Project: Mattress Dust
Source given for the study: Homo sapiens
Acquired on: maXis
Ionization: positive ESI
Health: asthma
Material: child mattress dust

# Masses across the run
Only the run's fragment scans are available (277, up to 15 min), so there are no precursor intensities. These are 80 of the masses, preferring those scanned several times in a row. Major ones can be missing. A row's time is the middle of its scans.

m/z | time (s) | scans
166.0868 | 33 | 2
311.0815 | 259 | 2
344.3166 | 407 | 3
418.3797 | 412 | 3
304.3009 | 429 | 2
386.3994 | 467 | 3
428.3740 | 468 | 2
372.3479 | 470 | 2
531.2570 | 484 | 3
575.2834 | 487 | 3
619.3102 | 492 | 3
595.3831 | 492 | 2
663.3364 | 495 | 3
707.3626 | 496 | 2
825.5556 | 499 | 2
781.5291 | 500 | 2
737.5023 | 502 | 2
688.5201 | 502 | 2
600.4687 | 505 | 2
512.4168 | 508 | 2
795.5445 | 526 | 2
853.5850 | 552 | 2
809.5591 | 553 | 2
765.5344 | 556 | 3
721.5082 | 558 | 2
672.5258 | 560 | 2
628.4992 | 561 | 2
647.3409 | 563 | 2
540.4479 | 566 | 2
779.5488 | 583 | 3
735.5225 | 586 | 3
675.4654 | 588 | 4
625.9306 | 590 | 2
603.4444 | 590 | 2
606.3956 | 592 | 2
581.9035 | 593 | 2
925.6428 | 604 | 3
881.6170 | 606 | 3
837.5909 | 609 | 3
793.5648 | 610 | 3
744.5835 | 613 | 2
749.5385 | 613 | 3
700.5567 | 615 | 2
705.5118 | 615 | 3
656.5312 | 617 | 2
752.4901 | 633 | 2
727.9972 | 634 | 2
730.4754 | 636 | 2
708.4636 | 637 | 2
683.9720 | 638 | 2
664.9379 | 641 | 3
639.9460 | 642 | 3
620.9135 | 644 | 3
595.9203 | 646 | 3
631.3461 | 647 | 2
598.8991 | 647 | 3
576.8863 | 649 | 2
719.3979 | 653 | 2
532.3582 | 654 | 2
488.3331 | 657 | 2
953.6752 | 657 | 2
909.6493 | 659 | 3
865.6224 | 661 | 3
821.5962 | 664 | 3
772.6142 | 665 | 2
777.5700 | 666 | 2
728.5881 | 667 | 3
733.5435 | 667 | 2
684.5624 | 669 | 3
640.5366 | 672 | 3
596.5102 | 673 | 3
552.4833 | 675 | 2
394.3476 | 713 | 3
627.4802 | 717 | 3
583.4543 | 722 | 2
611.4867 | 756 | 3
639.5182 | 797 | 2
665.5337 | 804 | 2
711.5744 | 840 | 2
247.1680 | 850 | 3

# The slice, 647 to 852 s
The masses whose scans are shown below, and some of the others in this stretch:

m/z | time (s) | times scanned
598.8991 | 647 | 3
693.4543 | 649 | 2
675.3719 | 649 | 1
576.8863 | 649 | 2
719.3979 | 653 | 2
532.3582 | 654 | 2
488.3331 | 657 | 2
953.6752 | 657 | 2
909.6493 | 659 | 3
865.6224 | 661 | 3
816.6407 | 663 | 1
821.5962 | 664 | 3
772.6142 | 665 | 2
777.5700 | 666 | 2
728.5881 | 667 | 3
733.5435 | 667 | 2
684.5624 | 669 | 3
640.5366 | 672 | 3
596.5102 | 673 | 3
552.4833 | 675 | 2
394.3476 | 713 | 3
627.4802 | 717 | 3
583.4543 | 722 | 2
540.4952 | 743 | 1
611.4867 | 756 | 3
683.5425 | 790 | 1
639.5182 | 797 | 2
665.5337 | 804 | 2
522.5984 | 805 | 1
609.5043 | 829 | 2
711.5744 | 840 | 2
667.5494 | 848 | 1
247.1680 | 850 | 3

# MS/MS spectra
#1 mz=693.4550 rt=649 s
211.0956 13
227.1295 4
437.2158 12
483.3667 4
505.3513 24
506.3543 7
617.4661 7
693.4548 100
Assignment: Best ion formula, uncertain: C37H66NaO10+.
Assigned peaks:
m/z 693.4548 C37H66NaO10+ precursor
m/z 437.2158 C21H34NaO8+
m/z 227.1295 C12H19O4+

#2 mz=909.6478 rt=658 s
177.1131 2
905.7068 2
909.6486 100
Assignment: Likely formula C46H94O15 ([M+Na]+, ion C46H94NaO15+). This ion alone may not settle the call.

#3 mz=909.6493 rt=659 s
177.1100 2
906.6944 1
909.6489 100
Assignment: Likely formula C46H94O15 ([M+Na]+, ion C46H94NaO15+). This ion alone may not settle the call.

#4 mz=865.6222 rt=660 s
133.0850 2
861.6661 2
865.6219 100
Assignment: Best ion formula, uncertain: C44H90NaO14+. This ion alone may not settle the call.

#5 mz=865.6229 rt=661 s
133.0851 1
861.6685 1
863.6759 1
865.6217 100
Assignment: Best ion formula, uncertain: C44H90NaO14+. This ion alone may not settle the call.

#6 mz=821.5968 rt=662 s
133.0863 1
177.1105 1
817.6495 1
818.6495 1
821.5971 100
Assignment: Best ion formula, uncertain: C42H86NaO13+. A better scan would help confirm this.
Ranked candidates for C42H86O13 [M+Na]+:
CCCCCCCCCCCCCCCCCCOCCOCCOCCOCCOCCOCCOCCOCCOCCOCCOCCOCCO, p=0.28
CCCCCCCCCCCCOCC(C)OCC(C)OCC(C)OCC(C)OCC(C)OCC(C)OCCOCCOCCOCCOCCOCCO, p=0.07
something else, p=0.65

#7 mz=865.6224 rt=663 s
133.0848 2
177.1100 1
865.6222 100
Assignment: Best ion formula, uncertain: C44H90NaO14+. This ion alone may not settle the call.

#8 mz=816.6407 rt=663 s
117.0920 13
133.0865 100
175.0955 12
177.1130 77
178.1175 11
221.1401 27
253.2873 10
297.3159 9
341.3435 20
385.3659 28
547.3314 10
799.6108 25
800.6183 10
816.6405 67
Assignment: [M+NH4]+ of C42H86O13; a weak lead is CCCCCCCCCCCCCCCCCCOCCOCCOCCOCCOCCOCCOCCOCCOCCOCCOCCOCCO or something close to it.
Assigned peaks:
m/z 816.6405 C42H90NO13+ precursor
m/z 800.6183 C41H86NO13+ (CH4 lost)
m/z 799.6108 C42H87O13+ (NH3 lost)
m/z 547.3314 C24H51O13+
m/z 385.3659 C24H49O3+
m/z 341.3435 C22H45O2+
m/z 297.3159 C20H41O+
m/z 253.2873 C18H37+
m/z 221.1401 C10H21O5+
m/z 175.0955 C8H15O4+
m/z 117.0920 C6H13O2+
Ranked candidates for C42H86O13 [M+NH4]+:
CCCCCCCCCCCCCCCCCCOCCOCCOCCOCCOCCOCCOCCOCCOCCOCCOCCOCCO, p=0.40
CC(CCC(COCCOCCOCCOCCOCCOCCOCCOCCOCCOCCOCCOCCO)C(C)CC(C)(C)C)CC(C)(C)C, p=0.03
something else, p=0.57

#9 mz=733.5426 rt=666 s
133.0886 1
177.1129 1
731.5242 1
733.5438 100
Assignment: Best ion formula, uncertain: C38H78NaO11+.

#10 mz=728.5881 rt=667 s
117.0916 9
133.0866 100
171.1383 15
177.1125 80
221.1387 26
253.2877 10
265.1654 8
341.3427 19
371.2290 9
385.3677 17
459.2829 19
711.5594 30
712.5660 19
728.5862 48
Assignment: [M+NH4]+ of C38H78O11; a weak lead is CCCCCCCCCCCCCCCCCCOCCOCCOCCOCCOCCOCCOCCOCCOCCOCCO or something close to it. A better scan would help confirm this.
Assigned peaks:
m/z 711.5594 C38H79O11+ (NH3 lost)
m/z 459.2829 C20H43O11+
m/z 385.3677 C24H49O3+
m/z 371.2290 C16H35O9+
m/z 341.3427 C22H45O2+
m/z 265.1654 C12H25O6+
m/z 253.2877 C18H37+
m/z 171.1383 C10H19O2+
m/z 117.0916 C6H13O2+
Ranked candidates for C38H78O11 [M+NH4]+:
CCCCCCCCCCCCCCCCCCOCCOCCOCCOCCOCCOCCOCCOCCOCCOCCO, p=0.31
something else, p=0.69

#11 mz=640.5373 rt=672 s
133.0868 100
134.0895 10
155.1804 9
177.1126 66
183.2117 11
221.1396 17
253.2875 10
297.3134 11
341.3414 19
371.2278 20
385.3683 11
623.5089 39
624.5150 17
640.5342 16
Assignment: [M+NH4]+ of C34H70O9; a weak lead is CCCCCCCCCCCCCCCCCCOCCOCCOCCOCCOCCOCCOCCOCCO or something close to it.
Assigned peaks:
m/z 640.5342 C34H74NO9+ precursor
m/z 623.5089 C34H71O9+ (NH3 lost)
m/z 371.2278 C16H35O9+
m/z 341.3414 C22H45O2+
m/z 297.3134 C20H41O+
m/z 253.2875 C18H37+
m/z 183.2117 C13H27+
m/z 155.1804 C11H23+

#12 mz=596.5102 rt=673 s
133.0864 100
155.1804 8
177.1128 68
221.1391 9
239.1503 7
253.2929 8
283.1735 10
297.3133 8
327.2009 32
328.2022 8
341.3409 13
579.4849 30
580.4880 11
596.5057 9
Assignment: [M+NH4]+ of C32H66O8; a weak lead is CCCCCCCCCCCCCCCCCCOCCOCCOCCOCCOCCOCCOCCO or something close to it.
Assigned peaks:
m/z 596.5057 C32H70NO8+ precursor
m/z 579.4849 C32H67O8+ (NH3 lost)
m/z 327.2009 C14H31O8+
m/z 297.3133 C20H41O+
m/z 283.1735 C12H27O7+
m/z 239.1503 C10H23O6+
m/z 155.1804 C11H23+

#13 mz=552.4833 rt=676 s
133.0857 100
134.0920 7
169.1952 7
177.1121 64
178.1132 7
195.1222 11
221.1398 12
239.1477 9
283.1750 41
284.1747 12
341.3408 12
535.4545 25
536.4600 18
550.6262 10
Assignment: [M+NH4]+ of C30H62O7; a weak lead is CCCCCCCCCCCCCCCCCCOCCOCCOCCOCCOCCOCCO or something close to it.
Assigned peaks:
m/z 535.4545 C30H63O7+ (NH3 lost)
m/z 283.1750 C12H27O7+
m/z 239.1477 C10H23O6+
m/z 195.1222 C8H19O5+
m/z 169.1952 C12H25+
Ranked candidates for C30H62O7 [M+NH4]+:
CCCCCCCCCCCCCCCCCCOCCOCCOCCOCCOCCOCCO, p=0.41
something else, p=0.59

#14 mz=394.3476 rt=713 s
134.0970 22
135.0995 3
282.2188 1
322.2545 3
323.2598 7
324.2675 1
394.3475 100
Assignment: [M+H]+ of C28H43N, probably DODPA, CC(C)(C)CC(C)(C)c1ccc(Nc2ccc(C(C)(C)CC(C)(C)C)cc2)cc1.
Assigned peaks:
m/z 394.3475 C28H44N+ precursor
m/z 324.2675 C23H34N+ (C5H10 lost)
m/z 322.2545 C23H32N+ (C5H12 lost)
m/z 282.2188 C20H28N+
m/z 134.0970 C9H12N+
Ranked candidates for C28H43N [M+H]+:
DODPA, CC(C)(C)CC(C)(C)c1ccc(Nc2ccc(C(C)(C)CC(C)(C)C)cc2)cc1, p=0.71
CCCCCC(C)(C)c1ccc(Nc2ccc(C(C)(C)CCCCC)cc2)cc1, p=0.12
CCC(C)(C)C(C)(C)c1ccc(Nc2ccc(C(C)(C)C(C)(C)CC)cc2)cc1, p=0.04
something else, p=0.13

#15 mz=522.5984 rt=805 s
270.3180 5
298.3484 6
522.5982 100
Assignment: The ion is C36H76N+. Class: Organonitrogen compounds.
Assigned peaks:
m/z 522.5982 C36H76N+ precursor
m/z 298.3484 C20H44N+
m/z 270.3180 C18H40N+

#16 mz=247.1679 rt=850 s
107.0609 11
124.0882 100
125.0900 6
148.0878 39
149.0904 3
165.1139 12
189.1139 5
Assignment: Best ion formula, uncertain: C12H19N6+.
Assigned peaks:
m/z 189.1139 C10H13N4+ (C2H6N2 lost)
m/z 165.1139 C8H13N4+ (C4H6N2 lost)
m/z 148.0878 C8H10N3+ (C4H9N3 lost)
m/z 124.0882 C6H10N3+
m/z 107.0609 C6H7N2+

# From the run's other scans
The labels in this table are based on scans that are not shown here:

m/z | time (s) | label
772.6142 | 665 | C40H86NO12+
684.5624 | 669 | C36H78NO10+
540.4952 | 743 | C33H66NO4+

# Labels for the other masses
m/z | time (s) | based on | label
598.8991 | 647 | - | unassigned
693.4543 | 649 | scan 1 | tentatively C37H66NaO10+
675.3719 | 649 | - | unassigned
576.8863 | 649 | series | likely an ethoxylated polymer, one of a series 44.026 Da apart in neutral mass
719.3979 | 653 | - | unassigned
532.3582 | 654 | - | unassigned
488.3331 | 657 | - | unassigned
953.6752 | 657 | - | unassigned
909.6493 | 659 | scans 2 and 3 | probably C46H94O15 [M+Na]+
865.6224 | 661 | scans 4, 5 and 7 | tentatively C44H90NaO14+
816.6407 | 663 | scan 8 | tentatively CCCCCCCCCCCCCCCCCCOCCOCCOCCOCCOCCOCCOCCOCCOCCOCCOCCOCCO or an isomer, C42H86O13 [M+NH4]+, usually a lab contaminant
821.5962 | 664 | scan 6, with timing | probably [M+Na]+ of the molecule that gives 816.6407 (C42H86O13), usually a lab contaminant
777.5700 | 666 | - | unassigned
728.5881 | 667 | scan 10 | tentatively CCCCCCCCCCCCCCCCCCOCCOCCOCCOCCOCCOCCOCCOCCOCCOCCO or an isomer, C38H78O11 [M+NH4]+, usually a lab contaminant
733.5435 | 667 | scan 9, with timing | probably [M+Na]+ of the molecule that gives 728.5881 (C38H78O11), usually a lab contaminant
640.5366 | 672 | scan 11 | tentatively CCCCCCCCCCCCCCCCCCOCCOCCOCCOCCOCCOCCOCCOCCO or an isomer, C34H70O9 [M+NH4]+, usually a lab contaminant
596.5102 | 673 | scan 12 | tentatively CCCCCCCCCCCCCCCCCCOCCOCCOCCOCCOCCOCCOCCO or an isomer, C32H66O8 [M+NH4]+, usually a lab contaminant
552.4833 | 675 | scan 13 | tentatively CCCCCCCCCCCCCCCCCCOCCOCCOCCOCCOCCOCCO or an isomer, C30H62O7 [M+NH4]+, usually a lab contaminant
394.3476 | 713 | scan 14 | likely DODPA, C28H43N [M+H]+, usually a lab contaminant
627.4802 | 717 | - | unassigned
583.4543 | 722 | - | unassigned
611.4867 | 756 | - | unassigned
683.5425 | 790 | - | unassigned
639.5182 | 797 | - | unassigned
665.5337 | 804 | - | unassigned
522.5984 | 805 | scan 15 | C36H76N+
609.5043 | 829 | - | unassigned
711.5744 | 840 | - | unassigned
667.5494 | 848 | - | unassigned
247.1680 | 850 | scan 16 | tentatively C12H19N6+

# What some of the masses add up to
- At 663 s, 2 masses probably come from one molecule, tentatively CCCCCCCCCCCCCCCCCCOCCOCCOCCOCCOCCOCCOCCOCCOCCOCCOCCOCCO or an isomer (C42H86O13), usually a lab contaminant: 816.6407 [M+NH4]+ and 821.5962 [M+Na]+.
- At 667 s, 2 masses probably come from one molecule, tentatively CCCCCCCCCCCCCCCCCCOCCOCCOCCOCCOCCOCCOCCOCCOCCOCCO or an isomer (C38H78O11), usually a lab contaminant: 728.5881 [M+NH4]+ and 733.5435 [M+Na]+.